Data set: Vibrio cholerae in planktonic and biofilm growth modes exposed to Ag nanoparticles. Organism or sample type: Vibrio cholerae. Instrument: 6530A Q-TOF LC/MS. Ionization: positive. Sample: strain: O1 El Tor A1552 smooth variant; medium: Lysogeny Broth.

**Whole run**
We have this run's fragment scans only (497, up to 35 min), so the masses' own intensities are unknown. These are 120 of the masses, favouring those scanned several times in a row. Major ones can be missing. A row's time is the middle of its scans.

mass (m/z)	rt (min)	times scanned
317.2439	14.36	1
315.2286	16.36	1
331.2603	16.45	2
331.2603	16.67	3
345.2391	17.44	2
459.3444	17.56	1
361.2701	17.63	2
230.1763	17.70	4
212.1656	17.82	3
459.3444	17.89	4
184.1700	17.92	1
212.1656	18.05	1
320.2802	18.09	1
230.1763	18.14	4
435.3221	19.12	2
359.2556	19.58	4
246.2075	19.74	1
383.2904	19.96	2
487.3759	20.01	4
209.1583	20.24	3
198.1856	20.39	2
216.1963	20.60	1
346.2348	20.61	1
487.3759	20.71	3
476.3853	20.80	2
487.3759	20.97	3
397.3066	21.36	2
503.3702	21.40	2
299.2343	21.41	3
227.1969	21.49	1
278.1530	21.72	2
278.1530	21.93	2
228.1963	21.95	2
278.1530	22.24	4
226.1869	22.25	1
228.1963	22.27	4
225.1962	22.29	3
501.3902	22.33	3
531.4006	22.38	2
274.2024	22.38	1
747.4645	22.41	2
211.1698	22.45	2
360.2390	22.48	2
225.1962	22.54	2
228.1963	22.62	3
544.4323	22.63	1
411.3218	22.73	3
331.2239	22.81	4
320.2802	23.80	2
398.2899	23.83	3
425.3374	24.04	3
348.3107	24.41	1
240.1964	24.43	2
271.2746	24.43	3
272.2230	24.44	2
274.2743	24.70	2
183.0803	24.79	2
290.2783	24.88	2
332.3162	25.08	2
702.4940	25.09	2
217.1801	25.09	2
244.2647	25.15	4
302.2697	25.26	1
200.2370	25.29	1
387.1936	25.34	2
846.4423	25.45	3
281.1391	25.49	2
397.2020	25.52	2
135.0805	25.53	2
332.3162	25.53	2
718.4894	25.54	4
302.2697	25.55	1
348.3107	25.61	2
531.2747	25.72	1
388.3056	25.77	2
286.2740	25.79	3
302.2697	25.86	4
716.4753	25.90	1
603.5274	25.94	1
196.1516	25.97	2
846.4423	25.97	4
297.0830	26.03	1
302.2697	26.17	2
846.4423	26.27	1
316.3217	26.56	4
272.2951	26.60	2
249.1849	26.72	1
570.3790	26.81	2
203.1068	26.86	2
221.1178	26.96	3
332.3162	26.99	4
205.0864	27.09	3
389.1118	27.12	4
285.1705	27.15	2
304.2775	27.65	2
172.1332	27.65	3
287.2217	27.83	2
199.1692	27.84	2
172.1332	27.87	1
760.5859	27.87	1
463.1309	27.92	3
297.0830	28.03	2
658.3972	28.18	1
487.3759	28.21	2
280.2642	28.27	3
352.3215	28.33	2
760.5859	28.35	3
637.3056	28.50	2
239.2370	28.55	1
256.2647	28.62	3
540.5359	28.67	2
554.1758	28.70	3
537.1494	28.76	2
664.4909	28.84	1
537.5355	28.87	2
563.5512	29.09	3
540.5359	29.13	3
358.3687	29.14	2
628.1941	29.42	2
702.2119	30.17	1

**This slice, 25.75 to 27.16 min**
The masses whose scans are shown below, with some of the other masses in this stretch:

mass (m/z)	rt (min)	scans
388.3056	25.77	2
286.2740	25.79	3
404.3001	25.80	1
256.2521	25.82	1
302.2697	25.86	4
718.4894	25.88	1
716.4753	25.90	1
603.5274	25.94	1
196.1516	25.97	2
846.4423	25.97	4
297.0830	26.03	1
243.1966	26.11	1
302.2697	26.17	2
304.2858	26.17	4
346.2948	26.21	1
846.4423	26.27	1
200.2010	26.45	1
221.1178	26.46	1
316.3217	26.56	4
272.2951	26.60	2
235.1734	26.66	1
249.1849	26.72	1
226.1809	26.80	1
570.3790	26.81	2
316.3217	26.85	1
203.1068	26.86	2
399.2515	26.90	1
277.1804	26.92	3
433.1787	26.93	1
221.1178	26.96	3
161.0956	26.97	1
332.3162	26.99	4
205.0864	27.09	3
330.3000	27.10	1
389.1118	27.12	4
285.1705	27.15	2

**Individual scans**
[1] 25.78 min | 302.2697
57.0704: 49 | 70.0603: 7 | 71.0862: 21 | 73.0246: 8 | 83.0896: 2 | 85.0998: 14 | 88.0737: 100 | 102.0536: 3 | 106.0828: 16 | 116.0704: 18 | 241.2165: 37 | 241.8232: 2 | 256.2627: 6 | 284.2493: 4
Composition C17H36NO3+; not identified further. This scan alone may not settle the call.

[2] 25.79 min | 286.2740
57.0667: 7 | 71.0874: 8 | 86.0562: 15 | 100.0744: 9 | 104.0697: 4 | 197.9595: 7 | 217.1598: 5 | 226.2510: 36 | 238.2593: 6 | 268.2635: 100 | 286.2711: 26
C17H36NO2+; most likely C17H35NO2 as [M+H]+. No structure assigned. This scan alone may not settle the call. Confidence 0.81.
Peak assignments: 286.2711: precursor | 268.2635: C17H34NO+ (H2O lost) | 226.2510: C15H32N+ (C2H4O2 lost)

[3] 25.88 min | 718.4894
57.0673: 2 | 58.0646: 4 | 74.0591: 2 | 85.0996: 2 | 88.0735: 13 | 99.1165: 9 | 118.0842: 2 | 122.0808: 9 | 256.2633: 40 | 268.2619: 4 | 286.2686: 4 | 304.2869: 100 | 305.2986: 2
Small ions: 122.0808 C4H12NO3+, 99.1165 C7H15+.

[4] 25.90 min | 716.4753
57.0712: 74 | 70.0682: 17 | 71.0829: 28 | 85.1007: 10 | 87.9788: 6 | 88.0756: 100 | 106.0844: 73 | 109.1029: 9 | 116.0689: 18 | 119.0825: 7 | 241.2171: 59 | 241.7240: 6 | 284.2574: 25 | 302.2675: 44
Small ions: 88.0756 C4H10NO+, 85.1007 C6H13+.

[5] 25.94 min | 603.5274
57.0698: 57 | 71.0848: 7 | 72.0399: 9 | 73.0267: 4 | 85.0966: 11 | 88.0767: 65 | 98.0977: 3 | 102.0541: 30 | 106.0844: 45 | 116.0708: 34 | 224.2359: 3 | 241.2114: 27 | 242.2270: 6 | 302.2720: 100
Small ions: 116.0708 C5H10NO2+, 102.0541 C4H8NO2+, 71.0848 C5H11+, 57.0698 C4H9+.

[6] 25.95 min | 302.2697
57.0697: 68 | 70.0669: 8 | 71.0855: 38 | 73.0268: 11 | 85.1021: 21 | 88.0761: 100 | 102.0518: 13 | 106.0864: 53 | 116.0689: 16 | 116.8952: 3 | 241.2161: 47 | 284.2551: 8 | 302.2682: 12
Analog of Lauryl diethanolamide (CCCCCCCCCCCC(=O)N(CCO)CCO); mass difference +14.0157, +CH2. Likely C17H35NO3, observed as [M+H]+. Suggests one more CH2 (methylated form or homolog). Treat the relationship as a lead only.
Peak assignments: 302.2682: precursor | 241.2161: C15H29O2+ (C2H7NO lost) | 106.0864: C4H12NO2+ (C13H24O lost) | 88.0761: C4H10NO+ | 71.0855: C5H11+ | 57.0697: C4H9+

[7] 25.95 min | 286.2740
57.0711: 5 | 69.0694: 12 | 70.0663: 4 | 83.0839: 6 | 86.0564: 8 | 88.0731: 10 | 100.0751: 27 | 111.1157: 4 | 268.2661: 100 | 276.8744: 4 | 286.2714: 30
Tentative composition C17H36NO2+. This scan alone may not settle the call.

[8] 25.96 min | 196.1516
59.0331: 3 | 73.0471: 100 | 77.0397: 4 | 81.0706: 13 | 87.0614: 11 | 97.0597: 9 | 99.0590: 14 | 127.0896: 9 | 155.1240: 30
Reads as siloxane background ion. Confidence 0.95.

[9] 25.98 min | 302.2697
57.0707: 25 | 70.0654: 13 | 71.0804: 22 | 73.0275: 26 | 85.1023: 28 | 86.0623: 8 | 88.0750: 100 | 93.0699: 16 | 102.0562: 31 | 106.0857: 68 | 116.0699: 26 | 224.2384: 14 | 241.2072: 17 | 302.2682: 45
C17H36NO3+; most likely C17H35NO3 as [M+H]+. No structure assigned. This scan alone may not settle the call. Confidence 0.82.
Chance of each structure for C17H35NO3 [M+H]+: CCCCCCCCCCCCCNC(C(=O)O)C(C)O, p=0.13 | N,N-bis(2-hydroxyethyl)tridecanamide, CCCCCCCCCCCCC(=O)N(CCO)CCO, p=0.05 | not listed, p=0.82
Peak assignments: 302.2682: precursor | 116.0699: C5H10NO2+ (C12H26O lost) | 106.0857: C4H12NO2+ (C13H24O lost) | 93.0699: C7H9+ | 88.0750: C4H10NO+ | 73.0275: C3H5O2+ | 70.0654: C4H8N+ | 57.0707: C4H9+

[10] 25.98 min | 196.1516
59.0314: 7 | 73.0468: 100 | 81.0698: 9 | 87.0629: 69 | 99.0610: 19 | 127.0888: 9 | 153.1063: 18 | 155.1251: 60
Reads as siloxane background ion. Confidence 0.95.

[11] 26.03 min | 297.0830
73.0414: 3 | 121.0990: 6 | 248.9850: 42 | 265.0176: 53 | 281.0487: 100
Reads as siloxane background ion. Confidence 0.95.

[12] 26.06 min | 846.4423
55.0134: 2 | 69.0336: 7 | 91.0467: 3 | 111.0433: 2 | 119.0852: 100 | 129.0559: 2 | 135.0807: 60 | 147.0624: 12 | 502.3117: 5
Small ions: 135.0807 C9H11O+, 119.0852 C9H11+, 69.0336 C4H5O+.

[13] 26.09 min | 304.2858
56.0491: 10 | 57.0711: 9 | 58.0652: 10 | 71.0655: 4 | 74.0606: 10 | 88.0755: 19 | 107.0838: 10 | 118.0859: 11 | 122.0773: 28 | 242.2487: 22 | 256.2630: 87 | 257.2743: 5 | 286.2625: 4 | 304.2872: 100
Small ions: 118.0859 C5H12NO2+, 88.0755 C4H10NO+, 74.0606 C3H8NO+, 58.0652 C3H8N+, 56.0491 C3H6N+.

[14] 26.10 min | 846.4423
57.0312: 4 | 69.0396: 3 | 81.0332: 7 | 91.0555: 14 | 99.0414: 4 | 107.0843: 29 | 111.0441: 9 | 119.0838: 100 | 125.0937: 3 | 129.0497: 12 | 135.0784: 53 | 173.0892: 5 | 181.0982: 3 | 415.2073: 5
Small ions: 111.0441 C6H7O2+, 107.0843 C8H11+.

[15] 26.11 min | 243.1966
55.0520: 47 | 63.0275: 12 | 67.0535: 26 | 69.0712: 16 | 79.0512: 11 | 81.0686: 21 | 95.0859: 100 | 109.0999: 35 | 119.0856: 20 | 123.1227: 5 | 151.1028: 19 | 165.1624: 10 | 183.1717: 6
C14H27O3+; most likely C14H26O3 as [M+H]+. No structure assigned. This scan alone may not settle the call. Confidence 0.85.
Peak assignments: 165.1624: C12H21+ (C2H6O3 lost) | 119.0856: C9H11+ | 109.0999: C8H13+ (C6H14O3 lost) | 95.0859: C7H11+ (C7H16O3 lost) | 67.0535: C5H7+ (C9H20O3 lost)

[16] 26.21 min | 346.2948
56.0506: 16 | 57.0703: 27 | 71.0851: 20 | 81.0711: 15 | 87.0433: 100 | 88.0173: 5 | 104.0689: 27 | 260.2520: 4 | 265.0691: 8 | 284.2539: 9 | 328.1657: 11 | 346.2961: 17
Tentative composition C19H40NO4+. This scan alone may not settle the call. Confidence 0.71.
Peak assignments: 346.2961: precursor | 87.0433: C4H7O2+ | 71.0851: C5H11+ | 57.0703: C4H9+

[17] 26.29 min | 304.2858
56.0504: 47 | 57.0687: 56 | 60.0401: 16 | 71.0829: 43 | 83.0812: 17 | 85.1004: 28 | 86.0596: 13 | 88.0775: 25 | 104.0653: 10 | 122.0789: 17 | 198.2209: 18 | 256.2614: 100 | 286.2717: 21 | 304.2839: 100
Tentative composition C17H38NO3+. This scan alone may not settle the call. Confidence 0.78.
Chance of each structure for C17H37NO3 [M+H]+: N,N-bis(2-hydroxyethyl)tridecan-1-amine oxide, CCCCCCCCCCCCC[N+]([O-])(CCO)CCO, p=0.46 | not listed, p=0.54
Peak assignments: 304.2839: precursor | 286.2717: C17H36NO2+ (H2O lost) | 256.2614: C16H34NO+ (CH4O2 lost) | 198.2209: C13H28N+ (C4H10O3 lost) | 86.0596: C4H8NO+ | 85.1004: C6H13+ | 57.0687: C4H9+

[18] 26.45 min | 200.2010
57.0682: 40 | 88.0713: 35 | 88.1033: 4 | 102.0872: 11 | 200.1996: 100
Composition C12H26NO+; not identified further.

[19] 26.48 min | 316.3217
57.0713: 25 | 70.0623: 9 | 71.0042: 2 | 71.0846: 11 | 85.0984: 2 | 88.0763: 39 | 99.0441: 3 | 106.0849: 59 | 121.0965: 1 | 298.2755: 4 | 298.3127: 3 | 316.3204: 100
Tentative composition C19H42NO2+. This scan alone may not settle the call.

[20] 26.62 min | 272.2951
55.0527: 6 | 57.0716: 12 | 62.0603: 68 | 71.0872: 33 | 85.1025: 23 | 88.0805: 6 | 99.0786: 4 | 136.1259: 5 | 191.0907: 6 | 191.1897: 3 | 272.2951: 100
C17H38NO+; most likely C17H37NO as [M+H]+. No structure assigned. This scan alone may not settle the call. Confidence 0.77.
Peak assignments: 272.2951: precursor | 62.0603: C2H8NO+

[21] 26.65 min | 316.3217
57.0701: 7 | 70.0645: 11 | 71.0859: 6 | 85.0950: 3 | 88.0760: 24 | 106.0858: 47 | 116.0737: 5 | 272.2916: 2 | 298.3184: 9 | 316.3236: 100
Candidate ion formulas, none certain: C19H42NO2+, score 0.85. Assuming C19H42NO2+: assigned product ions: 106.0858 C4H12NO2+, 88.0760 C4H10NO+, 71.0859 C5H11+, 70.0645 C4H8N+, 57.0701 C4H9+.

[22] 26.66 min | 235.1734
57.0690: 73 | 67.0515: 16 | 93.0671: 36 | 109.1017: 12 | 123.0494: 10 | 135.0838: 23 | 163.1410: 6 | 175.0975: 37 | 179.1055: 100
Small ions: 57.0690 C4H9+.

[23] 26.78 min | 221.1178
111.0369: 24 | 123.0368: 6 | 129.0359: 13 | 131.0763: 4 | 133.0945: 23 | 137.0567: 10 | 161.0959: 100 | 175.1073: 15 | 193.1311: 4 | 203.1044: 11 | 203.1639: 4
C13H17O3+; most likely C13H16O3 as [M+H]+. No structure assigned. This scan alone may not settle the call. Confidence 0.73.
Peak assignments: 161.0959: C11H13O+ (C2H4O2 lost)

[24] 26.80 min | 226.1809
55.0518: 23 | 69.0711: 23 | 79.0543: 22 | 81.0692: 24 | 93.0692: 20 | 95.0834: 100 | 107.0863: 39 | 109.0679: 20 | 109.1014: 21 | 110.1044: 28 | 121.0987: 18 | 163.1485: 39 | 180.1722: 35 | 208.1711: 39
Composition C13H24NO2+; not identified further. This scan alone may not settle the call.

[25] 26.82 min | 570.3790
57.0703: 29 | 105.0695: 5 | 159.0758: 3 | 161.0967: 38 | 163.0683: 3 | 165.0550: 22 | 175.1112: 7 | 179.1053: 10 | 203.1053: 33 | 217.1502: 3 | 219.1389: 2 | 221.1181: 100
Small ions: 105.0695 C8H9+, 57.0703 C4H9+.

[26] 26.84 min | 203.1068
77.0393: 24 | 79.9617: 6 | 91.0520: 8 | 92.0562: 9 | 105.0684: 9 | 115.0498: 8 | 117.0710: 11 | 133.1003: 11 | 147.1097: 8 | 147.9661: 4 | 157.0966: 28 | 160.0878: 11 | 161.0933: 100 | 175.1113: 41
Composition C13H15O2+; not identified further. Much of the strong signal is not assigned to this ion.

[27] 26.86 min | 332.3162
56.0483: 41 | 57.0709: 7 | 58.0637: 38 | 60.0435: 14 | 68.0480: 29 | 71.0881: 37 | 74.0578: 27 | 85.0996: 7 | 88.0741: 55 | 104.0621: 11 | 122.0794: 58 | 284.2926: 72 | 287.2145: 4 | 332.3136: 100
Tentative composition C19H42NO3+. This scan alone may not settle the call.

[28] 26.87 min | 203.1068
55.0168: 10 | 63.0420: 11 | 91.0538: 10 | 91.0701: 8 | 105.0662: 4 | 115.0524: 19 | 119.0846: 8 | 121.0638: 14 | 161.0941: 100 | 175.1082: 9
Composition C13H15O2+; not identified further. This scan alone may not settle the call. Much of the strong signal is not assigned to this ion.

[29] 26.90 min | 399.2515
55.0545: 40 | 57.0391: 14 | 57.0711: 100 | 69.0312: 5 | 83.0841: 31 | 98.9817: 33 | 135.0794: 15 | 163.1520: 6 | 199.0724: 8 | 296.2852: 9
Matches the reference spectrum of Tri(butoxyethyl)phosphate. Formula C18H39O7P, ion [M+H]+, structure CCCCOCCOP(=O)(OCCOCCCC)OCCOCCCC. (Organic acids and derivatives > Organic phosphoric acids and derivatives).
Peak assignments: 199.0724: C6H16O5P+ | 55.0545: C4H7+

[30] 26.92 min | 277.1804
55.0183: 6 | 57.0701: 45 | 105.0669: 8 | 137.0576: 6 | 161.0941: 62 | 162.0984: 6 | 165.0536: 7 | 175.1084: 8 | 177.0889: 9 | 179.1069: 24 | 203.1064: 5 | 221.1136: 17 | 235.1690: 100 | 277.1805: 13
C17H25O3+; most likely C17H24O3 as [M+H]+. No structure assigned. Confidence 0.85.
Chance of each structure for C17H24O3 [M+H]+: (2,6-ditert-butyl-4-formylphenyl) acetate, CC(=O)Oc1c(C(C)(C)C)cc(C=O)cc1C(C)(C)C, p=0.06 | (2,4-ditert-butyl-6-formylphenyl) acetate, CC(=O)Oc1c(C=O)cc(C(C)(C)C)cc1C(C)(C)C, p=0.04 | (3,6-ditert-butyl-2-formylphenyl) acetate, CC(=O)Oc1c(C(C)(C)C)ccc(C(C)(C)C)c1C=O, p=0.04 | not listed, p=0.86
Peak assignments: 277.1805: precursor | 235.1690: C15H23O2+ (C2H2O lost) | 203.1064: C13H15O2+ (C4H10O lost) | 179.1069: C11H15O2+ (C6H10O lost) | 165.0536: C9H9O3+ (C8H16 lost) | 57.0701: C4H9+ | 55.0183: C3H3O+

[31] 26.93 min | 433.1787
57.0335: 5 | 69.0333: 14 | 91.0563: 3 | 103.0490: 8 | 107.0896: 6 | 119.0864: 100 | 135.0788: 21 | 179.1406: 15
Small ions: 103.0490 C3H7N2O2+, 57.0335 C3H5O+.

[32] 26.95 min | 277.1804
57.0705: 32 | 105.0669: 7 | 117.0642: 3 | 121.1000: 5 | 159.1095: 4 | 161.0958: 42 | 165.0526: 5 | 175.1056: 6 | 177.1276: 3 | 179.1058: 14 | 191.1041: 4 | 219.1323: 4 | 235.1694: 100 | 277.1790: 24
C17H25O3+; most likely C17H24O3 as [M+H]+. No structure assigned. Confidence 0.78.
Chance of each structure for C17H24O3 [M+H]+: (2,6-ditert-butyl-4-formylphenyl) acetate, CC(=O)Oc1c(C(C)(C)C)cc(C=O)cc1C(C)(C)C, p=0.38 | (2,4-ditert-butyl-6-formylphenyl) acetate, CC(=O)Oc1c(C=O)cc(C(C)(C)C)cc1C(C)(C)C, p=0.05 | (3,6-ditert-butyl-2-formylphenyl) acetate, CC(=O)Oc1c(C(C)(C)C)ccc(C(C)(C)C)c1C=O, p=0.03 | CC(=O)OC=C1C=C(C(C)(C)C)C(=O)C(C(C)(C)C)=C1, p=0.03 | not listed, p=0.51
Peak assignments: 277.1790: precursor | 235.1694: C15H23O2+ (C2H2O lost) | 179.1058: C11H15O2+ (C6H10O lost) | 161.0958: C11H13O+ (C6H12O2 lost) | 121.1000: C9H13+ (C8H12O3 lost) | 57.0705: C4H9+

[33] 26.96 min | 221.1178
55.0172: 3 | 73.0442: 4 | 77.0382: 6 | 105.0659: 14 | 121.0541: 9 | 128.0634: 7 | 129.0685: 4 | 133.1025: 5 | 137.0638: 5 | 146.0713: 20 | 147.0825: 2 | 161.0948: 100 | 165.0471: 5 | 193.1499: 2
Composition C13H17O3+; not identified further. This scan alone may not settle the call. Confidence 0.98.
Peak assignments: 161.0948: C11H13O+ (C2H4O2 lost) | 146.0713: C10H10O+• | 77.0382: C6H5+ (C7H12O3 lost)

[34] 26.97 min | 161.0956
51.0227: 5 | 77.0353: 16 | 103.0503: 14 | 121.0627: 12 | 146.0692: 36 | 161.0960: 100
Tentative composition C11H13O+. This scan alone may not settle the call.

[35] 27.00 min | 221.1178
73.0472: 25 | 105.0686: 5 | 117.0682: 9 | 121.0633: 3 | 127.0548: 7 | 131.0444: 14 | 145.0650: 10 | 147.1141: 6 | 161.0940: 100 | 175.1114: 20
Composition C13H17O3+; not identified further. This scan alone may not settle the call. Much of the strong signal is not assigned to this ion.

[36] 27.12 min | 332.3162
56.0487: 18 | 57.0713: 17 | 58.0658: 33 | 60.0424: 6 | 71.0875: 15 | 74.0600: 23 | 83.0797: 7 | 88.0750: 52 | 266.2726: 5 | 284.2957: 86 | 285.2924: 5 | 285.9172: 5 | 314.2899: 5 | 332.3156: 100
Composition C19H42NO3+; not identified further. Confidence 0.97. Likely class: Organonitrogen compounds.
Chance of each structure for C19H42NO3 [M]+: CCCCCCCCCCCCCCC[N+](O)(CCO)CCO (in silico), p=0.14 | not listed, p=0.86
Peak assignments: 332.3156: precursor | 284.2957: C18H38NO+ (CH4O2 lost) | 88.0750: C4H10NO+ | 74.0600: C3H8NO+ | 58.0658: C3H8N+ | 56.0487: C3H6N+

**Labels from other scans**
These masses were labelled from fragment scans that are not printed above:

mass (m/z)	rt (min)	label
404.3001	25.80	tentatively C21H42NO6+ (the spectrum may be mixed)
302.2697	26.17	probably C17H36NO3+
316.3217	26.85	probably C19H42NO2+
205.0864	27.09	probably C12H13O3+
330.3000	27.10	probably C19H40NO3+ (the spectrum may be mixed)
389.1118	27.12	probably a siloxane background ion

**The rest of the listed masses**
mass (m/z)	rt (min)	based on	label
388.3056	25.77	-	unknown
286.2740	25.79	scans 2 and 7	probably C17H35NO2 [M+H]+
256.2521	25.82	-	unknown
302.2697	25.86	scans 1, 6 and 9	probably C17H35NO3 [M+H]+
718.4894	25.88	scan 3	unknown
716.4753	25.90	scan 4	unknown
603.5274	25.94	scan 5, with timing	probably [2M+H]+ of the molecule that gives 302.2697 (C17H35NO3)
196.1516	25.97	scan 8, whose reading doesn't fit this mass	unknown
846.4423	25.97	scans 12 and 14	unknown
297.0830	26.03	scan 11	probably a siloxane background ion
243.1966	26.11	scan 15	probably C14H26O3 [M+H]+
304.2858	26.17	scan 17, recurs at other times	tentatively C17H38NO3+ (perhaps background, or a peak's tail)
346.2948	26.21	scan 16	tentatively C19H40NO4+
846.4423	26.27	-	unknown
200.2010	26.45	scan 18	probably C12H26NO+
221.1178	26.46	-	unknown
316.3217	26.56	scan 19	tentatively C19H42NO2+
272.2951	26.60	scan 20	probably C17H37NO [M+H]+
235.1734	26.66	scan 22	unknown
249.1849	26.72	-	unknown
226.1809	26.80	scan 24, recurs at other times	probably C13H24NO2+ (perhaps background, or a peak's tail)
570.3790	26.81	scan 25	unknown
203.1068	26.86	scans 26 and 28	probably C13H15O2+ (the spectrum may be mixed)
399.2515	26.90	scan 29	putatively Tri(butoxyethyl)phosphate, C18H39O7P [M+H]+, usually a lab contaminant
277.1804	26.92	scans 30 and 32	probably C17H24O3 [M+H]+
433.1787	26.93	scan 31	unknown
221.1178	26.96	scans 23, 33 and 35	probably C13H16O3 [M+H]+
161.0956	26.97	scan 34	tentatively C11H13O+
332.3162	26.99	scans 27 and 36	tentatively C19H42NO3+
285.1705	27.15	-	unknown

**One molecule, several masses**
- At 25.86 min, 2 masses probably come from one molecule, C17H35NO3: 302.2697 [M+H]+ and 603.5274 [2M+H]+.